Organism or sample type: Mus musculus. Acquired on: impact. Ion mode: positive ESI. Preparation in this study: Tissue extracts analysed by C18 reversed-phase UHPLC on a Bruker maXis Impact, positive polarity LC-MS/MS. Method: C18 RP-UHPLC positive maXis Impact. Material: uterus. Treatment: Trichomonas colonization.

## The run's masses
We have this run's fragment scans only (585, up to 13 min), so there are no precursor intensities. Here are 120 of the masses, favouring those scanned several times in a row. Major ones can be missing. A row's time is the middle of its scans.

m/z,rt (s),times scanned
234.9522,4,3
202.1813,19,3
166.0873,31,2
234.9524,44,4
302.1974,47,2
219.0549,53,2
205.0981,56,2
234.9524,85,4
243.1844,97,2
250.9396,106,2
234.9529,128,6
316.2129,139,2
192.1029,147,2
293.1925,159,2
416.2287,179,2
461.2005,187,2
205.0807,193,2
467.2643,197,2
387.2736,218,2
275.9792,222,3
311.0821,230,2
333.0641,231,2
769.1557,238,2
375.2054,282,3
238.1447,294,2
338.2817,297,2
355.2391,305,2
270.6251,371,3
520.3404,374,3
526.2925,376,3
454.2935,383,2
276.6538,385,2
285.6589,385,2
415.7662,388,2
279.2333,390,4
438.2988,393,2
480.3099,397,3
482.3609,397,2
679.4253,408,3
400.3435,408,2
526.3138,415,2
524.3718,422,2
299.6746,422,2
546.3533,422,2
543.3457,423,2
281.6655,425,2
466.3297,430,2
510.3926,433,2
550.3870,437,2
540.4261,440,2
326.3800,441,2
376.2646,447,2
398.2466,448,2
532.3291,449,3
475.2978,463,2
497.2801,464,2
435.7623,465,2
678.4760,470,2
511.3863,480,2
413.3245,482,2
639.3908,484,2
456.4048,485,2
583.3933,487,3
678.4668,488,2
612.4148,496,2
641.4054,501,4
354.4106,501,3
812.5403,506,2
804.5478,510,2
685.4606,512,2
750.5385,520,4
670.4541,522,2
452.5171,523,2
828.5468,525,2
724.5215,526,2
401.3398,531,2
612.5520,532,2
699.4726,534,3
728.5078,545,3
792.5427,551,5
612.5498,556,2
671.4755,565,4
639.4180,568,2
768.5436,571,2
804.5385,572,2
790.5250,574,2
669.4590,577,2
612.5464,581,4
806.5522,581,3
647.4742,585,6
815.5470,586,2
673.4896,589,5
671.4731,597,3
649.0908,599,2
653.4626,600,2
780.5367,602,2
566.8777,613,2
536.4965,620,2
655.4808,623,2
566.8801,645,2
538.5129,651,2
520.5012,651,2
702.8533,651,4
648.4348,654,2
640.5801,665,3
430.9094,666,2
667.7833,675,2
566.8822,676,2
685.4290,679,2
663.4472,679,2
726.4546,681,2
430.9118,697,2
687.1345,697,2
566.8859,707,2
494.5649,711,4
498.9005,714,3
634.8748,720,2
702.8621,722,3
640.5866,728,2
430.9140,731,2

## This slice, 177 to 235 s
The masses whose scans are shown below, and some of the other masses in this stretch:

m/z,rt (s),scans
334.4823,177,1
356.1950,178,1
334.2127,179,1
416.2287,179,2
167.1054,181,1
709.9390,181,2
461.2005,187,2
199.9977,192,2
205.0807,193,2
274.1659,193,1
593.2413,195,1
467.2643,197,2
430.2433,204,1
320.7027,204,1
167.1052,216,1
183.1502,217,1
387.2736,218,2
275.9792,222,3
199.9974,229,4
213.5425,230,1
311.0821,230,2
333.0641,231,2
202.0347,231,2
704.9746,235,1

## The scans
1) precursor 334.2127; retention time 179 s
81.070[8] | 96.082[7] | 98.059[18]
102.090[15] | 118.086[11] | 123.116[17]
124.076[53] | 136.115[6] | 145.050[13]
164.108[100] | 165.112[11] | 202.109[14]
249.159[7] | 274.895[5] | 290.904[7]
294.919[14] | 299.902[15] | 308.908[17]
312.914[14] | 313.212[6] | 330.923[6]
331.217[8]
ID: Small ions: 118.086 C5H12NO2+, 96.082 C6H10N+, 81.070 C6H9+. Ranked ion formulas (unconfirmed): C18H28N3O3+ 0.09.

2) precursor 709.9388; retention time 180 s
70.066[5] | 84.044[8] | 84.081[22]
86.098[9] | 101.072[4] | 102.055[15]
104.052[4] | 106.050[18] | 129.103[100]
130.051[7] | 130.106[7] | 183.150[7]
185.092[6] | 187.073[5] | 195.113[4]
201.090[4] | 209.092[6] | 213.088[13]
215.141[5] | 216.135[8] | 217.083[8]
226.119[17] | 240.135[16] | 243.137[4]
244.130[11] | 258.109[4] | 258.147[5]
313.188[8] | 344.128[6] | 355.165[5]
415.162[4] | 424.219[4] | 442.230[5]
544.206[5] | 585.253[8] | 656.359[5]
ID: Small ions: 130.051 C5H8NO3+, 106.050 C3H8NO3+, 102.055 C4H8NO2+, 86.098 C5H12N+, 84.081 C5H10N+, 84.044 C4H6NO+, 70.066 C4H8N+. Commonly read as 84.081 (lysine or pipecolate immonium), though other structures fit.

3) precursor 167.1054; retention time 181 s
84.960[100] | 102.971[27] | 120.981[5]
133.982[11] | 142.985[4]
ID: Reads as inorganic or metal-containing ion. (p = 0.80)

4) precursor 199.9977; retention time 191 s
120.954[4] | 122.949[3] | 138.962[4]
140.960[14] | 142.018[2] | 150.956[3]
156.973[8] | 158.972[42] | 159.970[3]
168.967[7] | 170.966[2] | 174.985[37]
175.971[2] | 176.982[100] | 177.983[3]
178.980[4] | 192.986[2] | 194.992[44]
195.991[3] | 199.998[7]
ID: Reads as inorganic or metal-containing ion. (p = 0.80)

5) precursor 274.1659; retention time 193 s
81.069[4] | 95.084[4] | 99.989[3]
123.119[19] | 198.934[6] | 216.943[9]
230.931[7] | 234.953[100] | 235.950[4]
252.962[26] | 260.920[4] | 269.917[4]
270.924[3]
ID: Reads as inorganic or metal-containing ion. (p = 0.80)

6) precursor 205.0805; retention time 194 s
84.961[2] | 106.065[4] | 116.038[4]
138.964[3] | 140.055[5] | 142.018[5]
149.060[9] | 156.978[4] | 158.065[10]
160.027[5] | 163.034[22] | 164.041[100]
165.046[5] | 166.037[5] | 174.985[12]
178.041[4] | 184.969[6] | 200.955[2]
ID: C11H13N2S+; most likely C11H12N2S as [M+H]+. No structure assigned. A better scan would help confirm this. (p = 0.84).
Peak assignments:
- m/z 163.034 C8H7N2S+
- m/z 164.041 C8H8N2S+•

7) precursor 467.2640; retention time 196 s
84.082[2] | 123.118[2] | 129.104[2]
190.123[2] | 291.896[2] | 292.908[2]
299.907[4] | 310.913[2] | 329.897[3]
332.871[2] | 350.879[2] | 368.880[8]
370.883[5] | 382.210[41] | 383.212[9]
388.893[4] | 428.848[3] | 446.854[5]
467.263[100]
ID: Ion formula probably C24H36N4NaO4+. (p = 0.62).
Ranked candidates for C24H36N4O4 [M+Na]+:
- CCCNC(=O)N(C)CC1Oc2ncc(C3=CCCC3)cc2C(=O)N(C(C)CO)CC1C, p=10%
- CC(C)NC(=O)N1CCC(CC(=O)O)C(CCN2CC3CC(C2)c2cccc(=O)n2C3)C1, p=4%
- CC(C)NC(=O)N(C)CC1Oc2ccc(NC(=O)C3CC3)cc2C(=O)N(C(C)C)CC1C (in silico), p=3%
- other, p=83%
Peak assignments:
- m/z 84.082 C5H10N+
- m/z 123.118 C9H15+
- m/z 129.104 C6H13N2O+
- m/z 190.123 C12H16NO+
- m/z 382.210 C20H29N3NaO3+
- m/z 467.263 C24H36N4NaO4+ (precursor)

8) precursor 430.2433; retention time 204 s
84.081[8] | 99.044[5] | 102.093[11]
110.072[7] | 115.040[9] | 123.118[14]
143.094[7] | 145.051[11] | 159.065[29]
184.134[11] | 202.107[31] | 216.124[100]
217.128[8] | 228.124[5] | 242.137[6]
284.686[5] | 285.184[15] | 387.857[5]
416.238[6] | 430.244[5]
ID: Likely COC(=O)CCC(=O)OCCN1C(C)(C)CC(OC(=O)CCC(=O)OC)CC1(C)C (C21H35NO8, [M+H]+). (p = 0.74).
Ranked candidates for C21H35NO8 [M+H]+:
- COC(=O)CCC(=O)OCCN1C(C)(C)CC(OC(=O)CCC(=O)OC)CC1(C)C, p=74%
- other, p=26%
Peak assignments:
- m/z 84.081 C5H10N+ tetrahydropyridinium (piperidine type)
- m/z 99.044 C5H7O2+
- m/z 102.093 C5H12NO+
- m/z 115.040 C5H7O3+ (piece *C(=O)CCC(=O)OC)
- m/z 123.118 C9H15+
- m/z 145.051 C6H9O4+ (piece *COC(=O)CCC(=O)OC)
- m/z 159.065 C7H11O4+ (piece *CCOC(=O)CCC(=O)OC)
- m/z 184.134 C10H18NO2+
- m/z 202.107 C9H16NO4+
- m/z 216.124 C10H18NO4+
- m/z 228.124 C11H18NO4+
- m/z 285.184 C19H25O2+
- m/z 430.244 C21H36NO8+ (precursor)

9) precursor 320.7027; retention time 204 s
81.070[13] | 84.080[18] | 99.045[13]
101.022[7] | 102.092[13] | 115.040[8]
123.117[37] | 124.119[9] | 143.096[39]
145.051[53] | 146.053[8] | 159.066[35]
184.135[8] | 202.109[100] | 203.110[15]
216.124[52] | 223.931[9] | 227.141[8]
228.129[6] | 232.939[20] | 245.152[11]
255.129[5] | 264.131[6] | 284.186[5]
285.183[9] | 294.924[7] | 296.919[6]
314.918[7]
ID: Small ions: 84.080 C5H10N+, 81.070 C6H9+. Commonly read as 84.080 (lysine or pipecolate immonium), though other structures fit.

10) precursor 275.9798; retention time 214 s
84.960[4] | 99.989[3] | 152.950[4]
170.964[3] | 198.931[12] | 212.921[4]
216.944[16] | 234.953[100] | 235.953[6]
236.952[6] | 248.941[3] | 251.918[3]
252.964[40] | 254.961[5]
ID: Reads as inorganic or metal-containing ion. (p = 0.80)

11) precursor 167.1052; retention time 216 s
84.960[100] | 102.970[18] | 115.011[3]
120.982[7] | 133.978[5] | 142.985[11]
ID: Reads as inorganic or metal-containing ion. (p = 0.80)

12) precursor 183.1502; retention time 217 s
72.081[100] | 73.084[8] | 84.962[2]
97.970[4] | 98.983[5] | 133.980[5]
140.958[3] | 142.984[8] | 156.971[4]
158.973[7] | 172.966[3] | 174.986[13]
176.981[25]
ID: Ion formula probably C10H19N2O+. (p = 0.80).
Peak assignments:
- m/z 72.081 C4H10N+

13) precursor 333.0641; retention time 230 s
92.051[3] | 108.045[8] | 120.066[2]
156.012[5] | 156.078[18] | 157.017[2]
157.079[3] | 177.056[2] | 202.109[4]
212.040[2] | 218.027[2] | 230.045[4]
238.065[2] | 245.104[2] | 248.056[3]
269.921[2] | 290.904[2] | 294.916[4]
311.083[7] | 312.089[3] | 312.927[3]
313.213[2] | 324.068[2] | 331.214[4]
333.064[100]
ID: [M+Na]+ of C12H14N4O4S; probably Sulfadimethoxine, COc1cc(NS(=O)(=O)c2ccc(N)cc2)nc(OC)n1 or a near isomer. (p = 0.71). Class: Benzene and substituted derivatives.
Ranked candidates for C12H14N4O4S [M+Na]+:
- Sulfadimethoxine, COc1cc(NS(=O)(=O)c2ccc(N)cc2)nc(OC)n1, p=34%
- Sulfadoxine, COc1ncnc(NS(=O)(=O)c2ccc(N)cc2)c1OC, p=4%
- other, p=62%
Peak assignments:
- m/z 108.045 C6H6NO+
- m/z 120.066 C4H10NO3+
- m/z 156.012 C6H6NO2S+
- m/z 177.056 C10H9O3+
- m/z 212.040 C9H10NO3S+
- m/z 238.065 C10H12N3O2S+
- m/z 245.104 C12H13N4O2+
- m/z 248.056 C10H8N4O4+•
- m/z 333.064 C12H14N4NaO4S+ (precursor)

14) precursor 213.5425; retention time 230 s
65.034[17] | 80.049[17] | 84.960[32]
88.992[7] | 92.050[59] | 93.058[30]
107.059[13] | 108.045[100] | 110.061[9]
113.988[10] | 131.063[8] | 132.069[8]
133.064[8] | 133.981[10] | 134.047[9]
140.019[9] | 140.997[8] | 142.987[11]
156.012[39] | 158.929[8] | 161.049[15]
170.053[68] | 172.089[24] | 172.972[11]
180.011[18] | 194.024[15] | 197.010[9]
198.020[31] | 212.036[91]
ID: No annotation.

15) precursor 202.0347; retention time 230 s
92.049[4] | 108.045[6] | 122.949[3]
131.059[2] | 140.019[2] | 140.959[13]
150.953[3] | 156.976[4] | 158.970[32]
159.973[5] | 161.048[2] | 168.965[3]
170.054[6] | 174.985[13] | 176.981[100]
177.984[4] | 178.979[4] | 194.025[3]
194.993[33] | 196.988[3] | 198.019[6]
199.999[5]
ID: Reads as inorganic or metal-containing ion. (p = 0.80)

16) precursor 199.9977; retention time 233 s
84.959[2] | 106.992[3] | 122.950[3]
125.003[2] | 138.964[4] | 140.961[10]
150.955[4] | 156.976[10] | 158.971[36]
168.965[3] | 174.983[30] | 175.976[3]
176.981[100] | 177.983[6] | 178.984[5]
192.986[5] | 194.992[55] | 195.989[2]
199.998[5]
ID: Reads as inorganic or metal-containing ion. (p = 0.80)

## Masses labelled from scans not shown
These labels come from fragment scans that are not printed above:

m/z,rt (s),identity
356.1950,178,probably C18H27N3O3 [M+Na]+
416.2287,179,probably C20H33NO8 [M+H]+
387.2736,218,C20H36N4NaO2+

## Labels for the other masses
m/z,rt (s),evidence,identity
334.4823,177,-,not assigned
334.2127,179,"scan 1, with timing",probably [M+H]+ of the molecule that gives 356.1950 (C18H27N3O3)
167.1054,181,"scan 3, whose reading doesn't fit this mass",not assigned
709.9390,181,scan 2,not assigned
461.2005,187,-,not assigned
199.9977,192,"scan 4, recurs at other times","probably an inorganic or metal-containing ion (perhaps background, or a peak's tail)"
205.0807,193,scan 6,probably C11H12N2S [M+H]+
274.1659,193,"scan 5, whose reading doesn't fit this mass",not assigned
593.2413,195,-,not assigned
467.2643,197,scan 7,tentatively C24H36N4NaO4+
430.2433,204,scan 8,"likely COC(=O)CCC(=O)OCCN1C(C)(C)CC(OC(=O)CCC(=O)OC)CC1(C)C, C21H35NO8 [M+H]+, usually a lab contaminant"
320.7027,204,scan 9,not assigned
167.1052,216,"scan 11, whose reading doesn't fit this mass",not assigned
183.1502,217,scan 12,tentatively C10H19N2O+
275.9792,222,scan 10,probably an inorganic or metal-containing ion
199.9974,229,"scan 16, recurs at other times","probably an inorganic or metal-containing ion (perhaps background, or a peak's tail)"
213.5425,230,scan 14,not assigned
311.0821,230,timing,"probably [M+H]+ of the molecule that gives 333.0641 (likely Sulfadimethoxine or an isomer), often an added standard"
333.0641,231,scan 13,"likely Sulfadimethoxine or an isomer, C12H14N4O4S [M+Na]+, often an added standard"
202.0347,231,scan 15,probably an inorganic or metal-containing ion
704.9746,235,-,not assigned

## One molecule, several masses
- At 178 s, 2 masses probably come from one molecule, C18H27N3O3: 356.1950 [M+Na]+ and 334.2127 [M+H]+.
- At 231 s, 2 masses probably come from one molecule, likely Sulfadimethoxine or an isomer (C12H14N4O4S), often an added standard: 333.0641 [M+Na]+ and 311.0821 [M+H]+.